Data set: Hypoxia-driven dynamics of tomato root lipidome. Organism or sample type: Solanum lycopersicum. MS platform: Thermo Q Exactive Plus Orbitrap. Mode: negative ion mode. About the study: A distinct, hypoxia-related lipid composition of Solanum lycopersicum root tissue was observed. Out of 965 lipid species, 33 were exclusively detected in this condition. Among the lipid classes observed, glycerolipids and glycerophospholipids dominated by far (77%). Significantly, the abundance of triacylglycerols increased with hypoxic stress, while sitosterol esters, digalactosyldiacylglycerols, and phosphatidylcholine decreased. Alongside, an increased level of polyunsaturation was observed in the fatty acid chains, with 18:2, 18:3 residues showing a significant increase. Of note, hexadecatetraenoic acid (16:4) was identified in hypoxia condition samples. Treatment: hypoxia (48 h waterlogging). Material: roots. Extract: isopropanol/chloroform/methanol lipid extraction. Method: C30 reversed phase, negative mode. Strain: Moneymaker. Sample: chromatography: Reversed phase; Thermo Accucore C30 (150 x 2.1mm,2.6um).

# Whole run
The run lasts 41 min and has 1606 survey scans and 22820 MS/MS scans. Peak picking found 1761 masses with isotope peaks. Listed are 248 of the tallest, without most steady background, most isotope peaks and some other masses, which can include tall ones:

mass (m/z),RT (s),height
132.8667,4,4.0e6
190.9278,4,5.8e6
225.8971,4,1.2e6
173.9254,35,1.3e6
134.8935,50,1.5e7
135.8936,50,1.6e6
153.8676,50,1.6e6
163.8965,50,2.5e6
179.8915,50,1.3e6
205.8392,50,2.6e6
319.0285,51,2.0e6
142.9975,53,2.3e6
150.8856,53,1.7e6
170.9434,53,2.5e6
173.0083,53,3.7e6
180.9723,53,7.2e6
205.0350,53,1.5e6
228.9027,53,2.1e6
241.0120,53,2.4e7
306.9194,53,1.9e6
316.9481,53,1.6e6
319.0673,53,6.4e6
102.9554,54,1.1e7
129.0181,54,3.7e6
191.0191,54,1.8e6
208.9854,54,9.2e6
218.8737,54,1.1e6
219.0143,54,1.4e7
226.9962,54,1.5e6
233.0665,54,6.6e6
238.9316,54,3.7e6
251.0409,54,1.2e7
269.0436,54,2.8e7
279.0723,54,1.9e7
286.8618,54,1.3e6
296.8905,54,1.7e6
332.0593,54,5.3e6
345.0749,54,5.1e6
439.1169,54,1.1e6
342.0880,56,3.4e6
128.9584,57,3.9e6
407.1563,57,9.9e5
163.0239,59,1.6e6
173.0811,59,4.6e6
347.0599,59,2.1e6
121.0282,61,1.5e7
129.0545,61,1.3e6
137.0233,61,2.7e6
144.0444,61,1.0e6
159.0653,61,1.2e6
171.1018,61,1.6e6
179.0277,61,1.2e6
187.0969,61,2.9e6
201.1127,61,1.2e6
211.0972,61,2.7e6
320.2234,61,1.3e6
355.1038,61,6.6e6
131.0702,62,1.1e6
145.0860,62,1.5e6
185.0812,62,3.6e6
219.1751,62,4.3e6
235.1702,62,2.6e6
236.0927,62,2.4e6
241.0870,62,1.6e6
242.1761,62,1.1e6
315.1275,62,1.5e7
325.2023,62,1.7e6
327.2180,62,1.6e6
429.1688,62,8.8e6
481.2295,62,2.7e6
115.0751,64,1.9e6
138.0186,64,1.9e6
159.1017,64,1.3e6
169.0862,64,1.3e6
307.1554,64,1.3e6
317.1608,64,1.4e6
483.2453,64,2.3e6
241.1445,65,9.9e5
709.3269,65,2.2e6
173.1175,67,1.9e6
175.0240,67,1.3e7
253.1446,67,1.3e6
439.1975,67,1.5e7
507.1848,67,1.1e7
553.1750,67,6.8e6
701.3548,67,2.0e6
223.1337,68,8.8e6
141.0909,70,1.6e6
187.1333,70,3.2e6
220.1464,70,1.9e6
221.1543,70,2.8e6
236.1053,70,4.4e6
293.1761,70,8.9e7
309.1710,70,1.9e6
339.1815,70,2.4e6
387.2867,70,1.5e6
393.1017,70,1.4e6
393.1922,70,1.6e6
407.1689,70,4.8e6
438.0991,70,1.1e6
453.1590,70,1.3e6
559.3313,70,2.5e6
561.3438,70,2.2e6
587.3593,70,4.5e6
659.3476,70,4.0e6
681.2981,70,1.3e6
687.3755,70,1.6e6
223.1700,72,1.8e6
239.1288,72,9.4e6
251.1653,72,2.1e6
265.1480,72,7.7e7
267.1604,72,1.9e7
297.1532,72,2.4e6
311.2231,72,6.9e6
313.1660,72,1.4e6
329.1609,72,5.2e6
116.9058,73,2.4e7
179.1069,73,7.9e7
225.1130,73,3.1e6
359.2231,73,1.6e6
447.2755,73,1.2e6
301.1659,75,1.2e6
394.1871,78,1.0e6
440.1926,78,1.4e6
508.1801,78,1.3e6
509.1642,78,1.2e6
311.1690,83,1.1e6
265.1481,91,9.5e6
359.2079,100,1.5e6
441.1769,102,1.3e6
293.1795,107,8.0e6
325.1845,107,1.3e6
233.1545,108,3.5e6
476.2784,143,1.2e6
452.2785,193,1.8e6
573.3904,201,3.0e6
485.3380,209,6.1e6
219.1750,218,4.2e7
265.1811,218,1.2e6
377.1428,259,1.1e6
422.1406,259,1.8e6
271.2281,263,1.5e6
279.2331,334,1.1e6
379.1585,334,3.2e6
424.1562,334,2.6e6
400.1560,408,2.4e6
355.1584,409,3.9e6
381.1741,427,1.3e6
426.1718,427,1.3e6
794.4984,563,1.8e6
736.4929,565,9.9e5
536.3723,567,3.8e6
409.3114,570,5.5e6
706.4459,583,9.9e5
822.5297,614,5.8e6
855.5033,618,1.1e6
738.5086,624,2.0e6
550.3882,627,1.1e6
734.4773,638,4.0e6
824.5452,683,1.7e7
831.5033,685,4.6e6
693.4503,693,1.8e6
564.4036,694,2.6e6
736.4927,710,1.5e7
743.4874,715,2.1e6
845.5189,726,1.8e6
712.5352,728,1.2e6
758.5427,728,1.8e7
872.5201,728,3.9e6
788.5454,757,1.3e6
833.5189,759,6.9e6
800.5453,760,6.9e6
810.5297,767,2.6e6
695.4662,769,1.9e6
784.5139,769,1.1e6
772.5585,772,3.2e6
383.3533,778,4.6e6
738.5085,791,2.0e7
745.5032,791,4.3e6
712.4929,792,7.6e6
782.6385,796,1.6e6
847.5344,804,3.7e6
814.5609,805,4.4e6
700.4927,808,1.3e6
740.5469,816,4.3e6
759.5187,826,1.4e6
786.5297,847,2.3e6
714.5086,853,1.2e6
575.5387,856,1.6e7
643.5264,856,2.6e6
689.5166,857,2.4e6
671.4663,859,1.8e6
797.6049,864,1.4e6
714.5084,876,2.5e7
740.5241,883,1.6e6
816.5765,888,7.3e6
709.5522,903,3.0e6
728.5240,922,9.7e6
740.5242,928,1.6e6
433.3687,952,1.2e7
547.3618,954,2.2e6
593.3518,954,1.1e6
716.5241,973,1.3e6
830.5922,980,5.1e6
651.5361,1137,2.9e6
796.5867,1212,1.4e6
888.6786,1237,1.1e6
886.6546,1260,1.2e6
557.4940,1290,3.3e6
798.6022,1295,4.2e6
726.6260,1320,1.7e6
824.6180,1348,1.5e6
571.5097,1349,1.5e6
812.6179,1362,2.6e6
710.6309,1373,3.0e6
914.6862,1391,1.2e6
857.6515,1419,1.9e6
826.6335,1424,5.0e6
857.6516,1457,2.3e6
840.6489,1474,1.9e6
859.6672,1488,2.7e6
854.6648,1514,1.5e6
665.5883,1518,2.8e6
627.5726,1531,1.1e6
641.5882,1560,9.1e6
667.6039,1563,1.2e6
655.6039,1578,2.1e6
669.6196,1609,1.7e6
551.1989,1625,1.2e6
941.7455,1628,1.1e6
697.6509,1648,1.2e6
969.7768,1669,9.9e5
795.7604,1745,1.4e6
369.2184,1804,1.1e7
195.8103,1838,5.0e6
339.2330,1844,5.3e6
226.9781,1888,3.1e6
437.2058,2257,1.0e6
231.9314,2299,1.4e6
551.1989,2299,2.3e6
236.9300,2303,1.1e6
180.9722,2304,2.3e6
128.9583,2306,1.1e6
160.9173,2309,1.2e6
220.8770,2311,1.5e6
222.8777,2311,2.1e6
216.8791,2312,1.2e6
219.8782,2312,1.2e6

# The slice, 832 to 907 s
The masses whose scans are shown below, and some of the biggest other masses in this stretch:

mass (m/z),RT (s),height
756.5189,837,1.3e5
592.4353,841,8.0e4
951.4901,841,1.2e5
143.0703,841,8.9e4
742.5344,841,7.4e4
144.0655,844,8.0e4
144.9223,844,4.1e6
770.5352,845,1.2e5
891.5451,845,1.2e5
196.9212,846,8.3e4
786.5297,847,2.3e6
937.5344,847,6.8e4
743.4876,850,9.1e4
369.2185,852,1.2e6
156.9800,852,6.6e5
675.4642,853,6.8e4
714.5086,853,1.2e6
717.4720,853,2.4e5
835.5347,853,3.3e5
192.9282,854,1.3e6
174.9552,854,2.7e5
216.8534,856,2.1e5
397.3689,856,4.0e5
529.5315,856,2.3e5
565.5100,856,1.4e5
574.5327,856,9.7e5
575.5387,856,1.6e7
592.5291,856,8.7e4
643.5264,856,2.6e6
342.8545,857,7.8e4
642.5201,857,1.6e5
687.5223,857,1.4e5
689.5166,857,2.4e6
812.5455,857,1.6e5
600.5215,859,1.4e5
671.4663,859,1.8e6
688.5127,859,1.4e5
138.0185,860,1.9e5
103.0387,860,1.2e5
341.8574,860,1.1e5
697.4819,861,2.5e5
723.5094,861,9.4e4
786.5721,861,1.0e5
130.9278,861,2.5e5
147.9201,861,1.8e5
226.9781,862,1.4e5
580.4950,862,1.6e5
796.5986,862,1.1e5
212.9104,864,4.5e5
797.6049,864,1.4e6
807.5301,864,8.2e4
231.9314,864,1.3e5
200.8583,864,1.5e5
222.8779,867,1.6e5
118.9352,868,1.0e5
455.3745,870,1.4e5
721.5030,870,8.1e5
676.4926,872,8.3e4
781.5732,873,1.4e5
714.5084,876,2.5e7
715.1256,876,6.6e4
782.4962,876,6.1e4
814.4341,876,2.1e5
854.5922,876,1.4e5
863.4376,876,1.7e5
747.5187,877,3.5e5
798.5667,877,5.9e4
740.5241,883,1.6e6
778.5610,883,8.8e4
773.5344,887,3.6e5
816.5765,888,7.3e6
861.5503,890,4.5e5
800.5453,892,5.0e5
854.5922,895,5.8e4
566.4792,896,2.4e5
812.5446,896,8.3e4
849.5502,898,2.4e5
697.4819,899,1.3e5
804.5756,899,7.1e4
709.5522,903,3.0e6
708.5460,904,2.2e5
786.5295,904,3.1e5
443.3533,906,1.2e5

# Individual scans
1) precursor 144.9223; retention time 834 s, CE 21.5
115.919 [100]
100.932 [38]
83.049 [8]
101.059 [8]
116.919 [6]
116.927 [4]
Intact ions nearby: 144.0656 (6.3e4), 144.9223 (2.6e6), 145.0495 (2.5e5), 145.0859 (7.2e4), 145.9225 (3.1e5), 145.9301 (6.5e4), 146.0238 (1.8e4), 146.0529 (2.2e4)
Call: Likely inorganic or metal-containing ion.

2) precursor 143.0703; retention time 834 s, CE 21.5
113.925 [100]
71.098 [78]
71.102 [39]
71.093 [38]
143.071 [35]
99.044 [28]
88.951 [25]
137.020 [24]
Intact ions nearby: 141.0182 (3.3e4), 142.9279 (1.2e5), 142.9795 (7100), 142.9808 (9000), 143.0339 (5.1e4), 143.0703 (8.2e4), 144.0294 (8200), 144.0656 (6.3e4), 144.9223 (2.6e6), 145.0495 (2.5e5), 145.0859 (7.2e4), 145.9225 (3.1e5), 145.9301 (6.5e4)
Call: Likely inorganic or metal-containing ion. This scan alone may not settle the call. The spectrum may be mixed.

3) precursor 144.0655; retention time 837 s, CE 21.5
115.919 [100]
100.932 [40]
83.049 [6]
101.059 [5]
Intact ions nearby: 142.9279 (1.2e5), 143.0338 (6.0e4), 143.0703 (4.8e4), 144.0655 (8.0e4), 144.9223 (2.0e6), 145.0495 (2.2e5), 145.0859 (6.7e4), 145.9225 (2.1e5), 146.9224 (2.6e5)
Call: Likely inorganic or metal-containing ion.

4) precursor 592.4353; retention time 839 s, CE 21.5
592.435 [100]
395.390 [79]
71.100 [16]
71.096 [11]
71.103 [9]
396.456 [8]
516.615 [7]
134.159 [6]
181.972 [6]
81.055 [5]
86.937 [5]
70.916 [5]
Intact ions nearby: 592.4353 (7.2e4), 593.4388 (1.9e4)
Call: Tentatively the lipid LPE 26:0 (C31H64NO7P, [M-H]-).
Assigned peaks: 395.390 C26H51O2- loss of C5H12NO5P; 396.456 C27H58N- loss of C4H5O7P; 592.435 precursor

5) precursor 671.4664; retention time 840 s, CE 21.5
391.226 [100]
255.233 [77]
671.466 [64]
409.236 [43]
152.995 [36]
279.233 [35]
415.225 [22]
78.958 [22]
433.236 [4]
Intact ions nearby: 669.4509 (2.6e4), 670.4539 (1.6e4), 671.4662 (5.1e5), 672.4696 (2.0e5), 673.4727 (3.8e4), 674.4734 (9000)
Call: The fragments point to phosphatidic acid: PA 16:0_18:2, C37H69O8P, [M-H]-. Double-bond positions are not determined.
Assigned peaks: 152.995 C3H6O5P-; 255.233 C16H31O2-; 279.233 C18H31O2-; 391.226 C19H36O6P-; 409.236 C19H38O7P-; 415.225 C21H36O6P-; 433.236 C21H38O7P-; 671.466 precursor

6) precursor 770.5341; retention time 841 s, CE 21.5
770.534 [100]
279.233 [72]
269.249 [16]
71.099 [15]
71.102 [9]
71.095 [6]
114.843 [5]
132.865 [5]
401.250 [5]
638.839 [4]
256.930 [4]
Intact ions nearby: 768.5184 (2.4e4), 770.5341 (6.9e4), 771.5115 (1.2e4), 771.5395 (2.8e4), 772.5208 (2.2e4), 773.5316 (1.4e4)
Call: Tentatively the lipid PS O-36:3 (C42H78NO9P, [M-H]-).
Assigned peaks: 269.249 C17H33O2-; 279.233 C18H31O2-; 770.534 precursor

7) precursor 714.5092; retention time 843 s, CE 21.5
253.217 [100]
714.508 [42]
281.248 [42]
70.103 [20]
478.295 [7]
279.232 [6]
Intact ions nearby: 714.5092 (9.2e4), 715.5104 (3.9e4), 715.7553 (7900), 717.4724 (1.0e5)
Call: Ion C39H73NO8P-, likely [M-H]- of C39H74NO8P; structure open. Class: Glycerophospholipids.
Assigned peaks: 253.217 C16H29O2-; 279.232 C18H31O2-; 281.248 C18H33O2-; 478.295 C23H45NO7P-; 714.508 precursor

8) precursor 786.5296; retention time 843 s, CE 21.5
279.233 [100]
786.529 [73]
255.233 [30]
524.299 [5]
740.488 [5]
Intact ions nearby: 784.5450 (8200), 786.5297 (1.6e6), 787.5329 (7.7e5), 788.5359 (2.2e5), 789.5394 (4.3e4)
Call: Ion C42H77NO10P-, likely [M-H]- of C42H78NO10P; structure open. Class: Glycerophospholipids.
Candidates for C42H78NO10P [M-H]-, with the chance of each: CCCCCC=CCC=CCCCCCCCC(=O)OC(COC(=O)CCCCCCCCCCCCCCC)COP(=O)(O)OCCNC(C)C(=O)O 7%; CCCCCC=CCC=CCCCCCCCC(=O)OC(COC(=O)CCCCCCCCCCCCCCC)COP(=O)(O)OCCNC(=O)OCC (in silico) 4%; none of these 89%
Assigned peaks: 255.233 C16H31O2-; 279.233 C18H31O2-; 524.299 C24H47NO9P-; 740.488 C40H71NO9P- loss of C2H6O; 786.529 precursor

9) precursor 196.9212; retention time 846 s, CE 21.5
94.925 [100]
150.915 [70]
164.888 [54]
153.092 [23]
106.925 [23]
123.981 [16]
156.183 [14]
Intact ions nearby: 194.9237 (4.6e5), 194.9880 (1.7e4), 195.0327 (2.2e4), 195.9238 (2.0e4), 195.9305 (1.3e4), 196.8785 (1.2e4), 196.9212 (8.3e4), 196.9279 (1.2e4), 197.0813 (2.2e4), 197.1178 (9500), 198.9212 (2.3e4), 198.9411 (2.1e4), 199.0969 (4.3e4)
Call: Likely inorganic or metal-containing ion.

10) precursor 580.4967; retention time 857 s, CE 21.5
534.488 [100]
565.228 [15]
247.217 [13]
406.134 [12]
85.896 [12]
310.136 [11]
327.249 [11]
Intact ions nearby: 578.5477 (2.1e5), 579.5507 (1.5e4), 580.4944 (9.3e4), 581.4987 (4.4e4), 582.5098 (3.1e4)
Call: Likely the lipid Cer 34:2;O2 (C34H65NO3, [M+HCOO]-). This scan alone may not settle the call.
Assigned peaks: 534.488 C34H64NO3- loss of CH2O2

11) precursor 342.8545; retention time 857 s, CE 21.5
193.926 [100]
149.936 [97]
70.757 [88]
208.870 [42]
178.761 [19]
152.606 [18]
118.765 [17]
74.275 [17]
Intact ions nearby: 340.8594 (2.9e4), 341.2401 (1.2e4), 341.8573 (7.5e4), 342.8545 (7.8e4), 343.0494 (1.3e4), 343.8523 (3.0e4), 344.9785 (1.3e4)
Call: Likely inorganic or metal-containing ion. This scan alone may not settle the call.

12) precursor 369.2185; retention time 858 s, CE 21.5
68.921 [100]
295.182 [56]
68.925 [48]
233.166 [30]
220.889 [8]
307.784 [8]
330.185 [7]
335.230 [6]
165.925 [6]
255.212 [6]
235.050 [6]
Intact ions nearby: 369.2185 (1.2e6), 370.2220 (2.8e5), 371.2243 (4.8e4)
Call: Best ion formula, uncertain: C22H29N2O3-. This scan alone may not settle the call. Much of the strong signal is not assigned to this ion.

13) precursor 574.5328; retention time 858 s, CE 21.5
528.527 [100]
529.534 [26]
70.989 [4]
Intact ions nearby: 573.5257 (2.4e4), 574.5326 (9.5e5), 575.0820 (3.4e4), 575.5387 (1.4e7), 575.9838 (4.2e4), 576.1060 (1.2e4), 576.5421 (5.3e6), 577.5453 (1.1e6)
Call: Likely inorganic or metal-containing ion. This scan alone may not settle the call.

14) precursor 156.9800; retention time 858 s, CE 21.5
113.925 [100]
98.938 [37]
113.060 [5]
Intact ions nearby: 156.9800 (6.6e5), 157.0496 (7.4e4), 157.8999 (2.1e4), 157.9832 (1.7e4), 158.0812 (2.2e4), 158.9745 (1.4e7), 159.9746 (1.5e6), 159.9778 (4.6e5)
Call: Likely inorganic or metal-containing ion.

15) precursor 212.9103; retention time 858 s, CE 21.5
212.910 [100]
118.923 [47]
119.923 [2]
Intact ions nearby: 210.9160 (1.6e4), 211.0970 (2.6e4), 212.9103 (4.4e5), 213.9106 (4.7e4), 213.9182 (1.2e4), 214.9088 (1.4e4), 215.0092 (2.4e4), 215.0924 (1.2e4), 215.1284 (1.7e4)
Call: Likely inorganic or metal-containing ion.

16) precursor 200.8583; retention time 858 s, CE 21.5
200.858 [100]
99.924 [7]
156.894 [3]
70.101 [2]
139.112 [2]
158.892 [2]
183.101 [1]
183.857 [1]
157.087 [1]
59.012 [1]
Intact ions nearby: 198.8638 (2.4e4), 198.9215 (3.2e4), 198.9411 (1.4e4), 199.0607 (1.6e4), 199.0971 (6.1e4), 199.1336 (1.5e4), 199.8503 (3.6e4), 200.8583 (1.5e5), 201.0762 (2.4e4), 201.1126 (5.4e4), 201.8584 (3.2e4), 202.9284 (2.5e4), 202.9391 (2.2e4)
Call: Likely inorganic or metal-containing ion.

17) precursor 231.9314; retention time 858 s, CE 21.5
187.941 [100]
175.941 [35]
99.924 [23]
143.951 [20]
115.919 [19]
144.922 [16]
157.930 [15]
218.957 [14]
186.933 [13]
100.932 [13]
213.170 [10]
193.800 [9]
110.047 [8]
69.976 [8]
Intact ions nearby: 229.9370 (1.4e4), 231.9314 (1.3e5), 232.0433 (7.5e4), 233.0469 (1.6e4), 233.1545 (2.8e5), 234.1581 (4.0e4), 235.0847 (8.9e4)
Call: Likely inorganic or metal-containing ion.

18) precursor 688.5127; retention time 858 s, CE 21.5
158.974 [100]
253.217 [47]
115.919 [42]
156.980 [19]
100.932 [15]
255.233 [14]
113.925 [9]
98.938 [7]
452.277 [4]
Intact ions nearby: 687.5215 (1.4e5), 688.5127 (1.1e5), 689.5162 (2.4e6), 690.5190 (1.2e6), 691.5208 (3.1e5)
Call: Likely inorganic or metal-containing ion.

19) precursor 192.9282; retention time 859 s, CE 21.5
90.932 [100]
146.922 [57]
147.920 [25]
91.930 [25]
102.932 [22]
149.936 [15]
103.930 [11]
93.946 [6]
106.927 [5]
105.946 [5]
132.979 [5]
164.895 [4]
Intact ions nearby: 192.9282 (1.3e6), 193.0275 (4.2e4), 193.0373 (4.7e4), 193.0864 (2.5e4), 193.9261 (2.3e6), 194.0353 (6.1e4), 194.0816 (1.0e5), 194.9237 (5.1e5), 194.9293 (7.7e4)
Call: Likely inorganic or metal-containing ion.

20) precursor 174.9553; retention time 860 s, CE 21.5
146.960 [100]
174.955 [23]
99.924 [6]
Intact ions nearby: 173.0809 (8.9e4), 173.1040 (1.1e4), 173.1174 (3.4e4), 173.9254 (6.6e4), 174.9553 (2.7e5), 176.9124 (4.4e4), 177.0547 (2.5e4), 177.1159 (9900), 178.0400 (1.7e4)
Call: Likely inorganic or metal-containing ion.

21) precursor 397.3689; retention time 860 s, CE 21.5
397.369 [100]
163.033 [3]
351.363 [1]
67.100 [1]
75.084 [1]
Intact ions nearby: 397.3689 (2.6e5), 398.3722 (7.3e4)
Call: Ion formula C25H49O3-; adduct and structure open.

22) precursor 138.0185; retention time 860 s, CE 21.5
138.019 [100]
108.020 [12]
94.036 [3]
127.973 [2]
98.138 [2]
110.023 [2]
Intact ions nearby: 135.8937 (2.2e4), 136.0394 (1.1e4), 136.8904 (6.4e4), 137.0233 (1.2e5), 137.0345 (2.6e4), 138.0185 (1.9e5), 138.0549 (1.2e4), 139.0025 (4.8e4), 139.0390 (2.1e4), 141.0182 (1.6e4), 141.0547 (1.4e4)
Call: Likely inorganic or metal-containing ion. This scan alone may not settle the call.

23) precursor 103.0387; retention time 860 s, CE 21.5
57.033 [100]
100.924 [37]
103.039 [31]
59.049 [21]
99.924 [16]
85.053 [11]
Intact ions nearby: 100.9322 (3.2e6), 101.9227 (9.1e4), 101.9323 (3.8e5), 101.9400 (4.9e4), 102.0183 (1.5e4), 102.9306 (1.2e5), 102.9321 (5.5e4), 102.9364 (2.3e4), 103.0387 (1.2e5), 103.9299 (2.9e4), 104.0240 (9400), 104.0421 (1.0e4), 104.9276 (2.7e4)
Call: Losses from the precursor: CH2O2 to 57.033. The spectrum may be mixed.

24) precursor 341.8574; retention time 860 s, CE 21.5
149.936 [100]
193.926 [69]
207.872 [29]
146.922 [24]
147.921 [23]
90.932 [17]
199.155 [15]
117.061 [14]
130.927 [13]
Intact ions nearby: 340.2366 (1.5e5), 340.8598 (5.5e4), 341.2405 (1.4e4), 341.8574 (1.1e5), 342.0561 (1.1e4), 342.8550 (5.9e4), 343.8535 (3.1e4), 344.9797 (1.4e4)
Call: Likely inorganic or metal-containing ion.

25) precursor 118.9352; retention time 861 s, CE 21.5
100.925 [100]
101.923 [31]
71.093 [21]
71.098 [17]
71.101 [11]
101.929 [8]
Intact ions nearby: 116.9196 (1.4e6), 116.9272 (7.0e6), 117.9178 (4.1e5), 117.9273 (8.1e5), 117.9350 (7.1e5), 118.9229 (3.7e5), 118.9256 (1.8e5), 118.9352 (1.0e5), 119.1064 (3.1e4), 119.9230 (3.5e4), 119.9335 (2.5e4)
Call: Likely inorganic or metal-containing ion. This scan alone may not settle the call. The spectrum may be mixed.

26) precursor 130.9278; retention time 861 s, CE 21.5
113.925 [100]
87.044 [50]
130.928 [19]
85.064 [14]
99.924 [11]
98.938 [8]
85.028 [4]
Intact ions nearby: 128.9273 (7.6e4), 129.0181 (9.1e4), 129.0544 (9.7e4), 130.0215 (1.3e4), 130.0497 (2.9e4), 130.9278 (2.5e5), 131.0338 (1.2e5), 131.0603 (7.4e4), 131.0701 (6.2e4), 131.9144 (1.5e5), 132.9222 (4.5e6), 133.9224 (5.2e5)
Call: Likely inorganic or metal-containing ion. The spectrum may be mixed.

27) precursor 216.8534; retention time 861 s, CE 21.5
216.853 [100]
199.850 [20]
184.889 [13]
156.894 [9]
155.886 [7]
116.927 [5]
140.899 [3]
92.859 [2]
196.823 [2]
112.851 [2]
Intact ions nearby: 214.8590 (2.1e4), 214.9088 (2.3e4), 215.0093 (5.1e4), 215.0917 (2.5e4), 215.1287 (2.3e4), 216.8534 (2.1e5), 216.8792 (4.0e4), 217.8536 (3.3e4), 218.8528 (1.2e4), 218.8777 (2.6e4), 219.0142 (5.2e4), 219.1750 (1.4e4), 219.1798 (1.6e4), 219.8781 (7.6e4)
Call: Likely inorganic or metal-containing ion.

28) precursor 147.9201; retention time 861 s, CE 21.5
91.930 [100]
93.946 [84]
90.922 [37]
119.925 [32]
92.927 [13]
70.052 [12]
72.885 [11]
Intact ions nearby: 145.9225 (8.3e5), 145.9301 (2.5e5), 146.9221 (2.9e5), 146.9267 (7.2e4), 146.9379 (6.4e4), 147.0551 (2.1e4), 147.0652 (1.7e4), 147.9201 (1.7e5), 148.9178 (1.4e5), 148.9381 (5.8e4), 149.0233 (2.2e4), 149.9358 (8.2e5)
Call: Likely inorganic or metal-containing ion.

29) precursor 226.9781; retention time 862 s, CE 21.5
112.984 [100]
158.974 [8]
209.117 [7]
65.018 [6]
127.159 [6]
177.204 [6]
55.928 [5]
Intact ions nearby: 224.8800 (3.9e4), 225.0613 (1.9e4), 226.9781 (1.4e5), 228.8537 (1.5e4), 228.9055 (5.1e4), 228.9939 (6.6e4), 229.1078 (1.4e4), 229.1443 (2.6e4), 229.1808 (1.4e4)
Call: Likely inorganic or metal-containing ion. This scan alone may not settle the call.

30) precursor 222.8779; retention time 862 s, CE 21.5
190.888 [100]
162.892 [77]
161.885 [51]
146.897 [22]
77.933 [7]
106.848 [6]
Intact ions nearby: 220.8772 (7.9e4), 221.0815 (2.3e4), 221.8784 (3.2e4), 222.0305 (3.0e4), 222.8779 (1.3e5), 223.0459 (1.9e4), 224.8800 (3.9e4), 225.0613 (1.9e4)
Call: Likely inorganic or metal-containing ion.

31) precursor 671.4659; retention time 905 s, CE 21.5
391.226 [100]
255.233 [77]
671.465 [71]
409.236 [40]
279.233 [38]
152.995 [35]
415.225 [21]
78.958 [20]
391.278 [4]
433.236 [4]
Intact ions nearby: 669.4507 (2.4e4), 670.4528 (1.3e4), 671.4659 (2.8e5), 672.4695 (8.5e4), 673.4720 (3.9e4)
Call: Level 3: PA 16:0_18:2 | C37H69O8P | [M-H]-.
Assigned peaks: 255.233 C16H31O2-; 279.233 C18H31O2-; 391.226 C19H36O6P-; 409.236 C19H38O7P-; 415.225 C21H36O6P-; 433.236 C21H38O7P-; 671.465 precursor

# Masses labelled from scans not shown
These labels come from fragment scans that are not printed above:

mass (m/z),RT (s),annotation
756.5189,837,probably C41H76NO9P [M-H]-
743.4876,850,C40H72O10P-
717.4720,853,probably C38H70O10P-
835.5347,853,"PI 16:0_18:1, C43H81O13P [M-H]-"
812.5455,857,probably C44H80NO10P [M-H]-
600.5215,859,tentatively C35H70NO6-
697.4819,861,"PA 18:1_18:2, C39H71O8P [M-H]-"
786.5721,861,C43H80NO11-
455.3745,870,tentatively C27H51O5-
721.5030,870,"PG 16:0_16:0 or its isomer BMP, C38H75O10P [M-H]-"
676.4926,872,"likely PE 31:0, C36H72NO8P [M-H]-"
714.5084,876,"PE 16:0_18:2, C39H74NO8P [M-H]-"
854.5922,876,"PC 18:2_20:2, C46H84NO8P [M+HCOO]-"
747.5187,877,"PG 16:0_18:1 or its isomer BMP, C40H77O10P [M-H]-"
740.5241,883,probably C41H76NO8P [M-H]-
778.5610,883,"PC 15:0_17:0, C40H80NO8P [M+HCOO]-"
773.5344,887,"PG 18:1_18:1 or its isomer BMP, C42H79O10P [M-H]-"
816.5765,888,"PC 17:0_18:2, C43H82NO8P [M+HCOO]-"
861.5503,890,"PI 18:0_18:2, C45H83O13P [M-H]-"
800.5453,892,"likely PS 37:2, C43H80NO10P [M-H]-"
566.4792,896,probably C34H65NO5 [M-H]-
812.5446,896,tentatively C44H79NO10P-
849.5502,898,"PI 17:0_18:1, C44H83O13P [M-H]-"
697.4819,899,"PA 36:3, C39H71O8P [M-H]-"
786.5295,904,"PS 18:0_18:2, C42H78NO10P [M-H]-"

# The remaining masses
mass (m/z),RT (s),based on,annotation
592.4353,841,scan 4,"tentatively LPE 26:0, C31H64NO7P [M-H]-"
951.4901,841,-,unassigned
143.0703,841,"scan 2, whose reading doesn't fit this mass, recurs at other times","unassigned (perhaps background, or a peak's tail)"
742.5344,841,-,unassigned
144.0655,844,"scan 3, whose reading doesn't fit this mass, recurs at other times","unassigned (perhaps background, or a peak's tail)"
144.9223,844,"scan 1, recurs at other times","probably an inorganic or metal-containing ion (perhaps background, or a peak's tail)"
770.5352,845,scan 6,"tentatively PS O-36:3, C42H78NO9P [M-H]-"
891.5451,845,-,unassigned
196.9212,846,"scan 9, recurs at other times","probably an inorganic or metal-containing ion (perhaps background, or a peak's tail)"
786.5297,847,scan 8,probably C42H78NO10P [M-H]-
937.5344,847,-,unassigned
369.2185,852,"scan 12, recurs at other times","tentatively C22H29N2O3- (the spectrum may be mixed) (perhaps background, or a peak's tail)"
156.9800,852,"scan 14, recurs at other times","probably an inorganic or metal-containing ion (perhaps background, or a peak's tail)"
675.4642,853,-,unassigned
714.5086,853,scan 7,probably C39H74NO8P [M-H]-
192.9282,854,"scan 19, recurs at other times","probably an inorganic or metal-containing ion (perhaps background, or a peak's tail)"
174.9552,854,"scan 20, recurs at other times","probably an inorganic or metal-containing ion (perhaps background, or a peak's tail)"
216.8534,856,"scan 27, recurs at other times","probably an inorganic or metal-containing ion (perhaps background, or a peak's tail)"
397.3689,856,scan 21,probably C25H49O3-
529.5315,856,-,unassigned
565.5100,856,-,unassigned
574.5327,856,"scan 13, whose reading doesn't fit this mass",unassigned
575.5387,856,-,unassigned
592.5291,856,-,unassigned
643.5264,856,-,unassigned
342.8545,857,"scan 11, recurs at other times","probably an inorganic or metal-containing ion (perhaps background, or a peak's tail)"
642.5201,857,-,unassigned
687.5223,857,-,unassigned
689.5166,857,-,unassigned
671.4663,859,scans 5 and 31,"PA 16:0_18:2, C37H69O8P [M-H]-"
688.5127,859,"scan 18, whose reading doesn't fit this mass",unassigned
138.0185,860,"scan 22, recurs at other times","probably an inorganic or metal-containing ion (perhaps background, or a peak's tail)"
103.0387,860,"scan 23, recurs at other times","unassigned (perhaps background, or a peak's tail)"
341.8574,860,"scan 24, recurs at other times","probably an inorganic or metal-containing ion (perhaps background, or a peak's tail)"
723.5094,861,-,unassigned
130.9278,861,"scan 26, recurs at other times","probably an inorganic or metal-containing ion (perhaps background, or a peak's tail)"
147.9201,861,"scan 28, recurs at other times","probably an inorganic or metal-containing ion (perhaps background, or a peak's tail)"
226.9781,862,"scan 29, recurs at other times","probably an inorganic or metal-containing ion (perhaps background, or a peak's tail)"
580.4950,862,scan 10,"likely Cer 34:2;O2, C34H65NO3 [M+HCOO]-"
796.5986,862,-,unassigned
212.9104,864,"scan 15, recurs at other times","probably an inorganic or metal-containing ion (perhaps background, or a peak's tail)"
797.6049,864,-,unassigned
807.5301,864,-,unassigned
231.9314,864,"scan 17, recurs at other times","probably an inorganic or metal-containing ion (perhaps background, or a peak's tail)"
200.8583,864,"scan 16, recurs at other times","probably an inorganic or metal-containing ion (perhaps background, or a peak's tail)"
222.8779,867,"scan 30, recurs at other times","probably an inorganic or metal-containing ion (perhaps background, or a peak's tail)"
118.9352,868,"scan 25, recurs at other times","probably an inorganic or metal-containing ion (perhaps background, or a peak's tail)"
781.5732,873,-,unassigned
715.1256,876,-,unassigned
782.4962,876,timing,probably [M-H+HCOONa]- of the molecule that gives 714.5084 (PE 16:0_18:2)
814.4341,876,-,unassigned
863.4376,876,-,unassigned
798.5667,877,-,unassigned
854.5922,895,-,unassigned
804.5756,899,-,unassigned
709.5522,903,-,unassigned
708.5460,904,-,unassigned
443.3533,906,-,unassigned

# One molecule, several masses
- At 876 s, 2 masses probably come from one molecule, PE 16:0_18:2 (C39H74NO8P): 714.5084 [M-H]- and 782.4962 [M-H+HCOONa]-.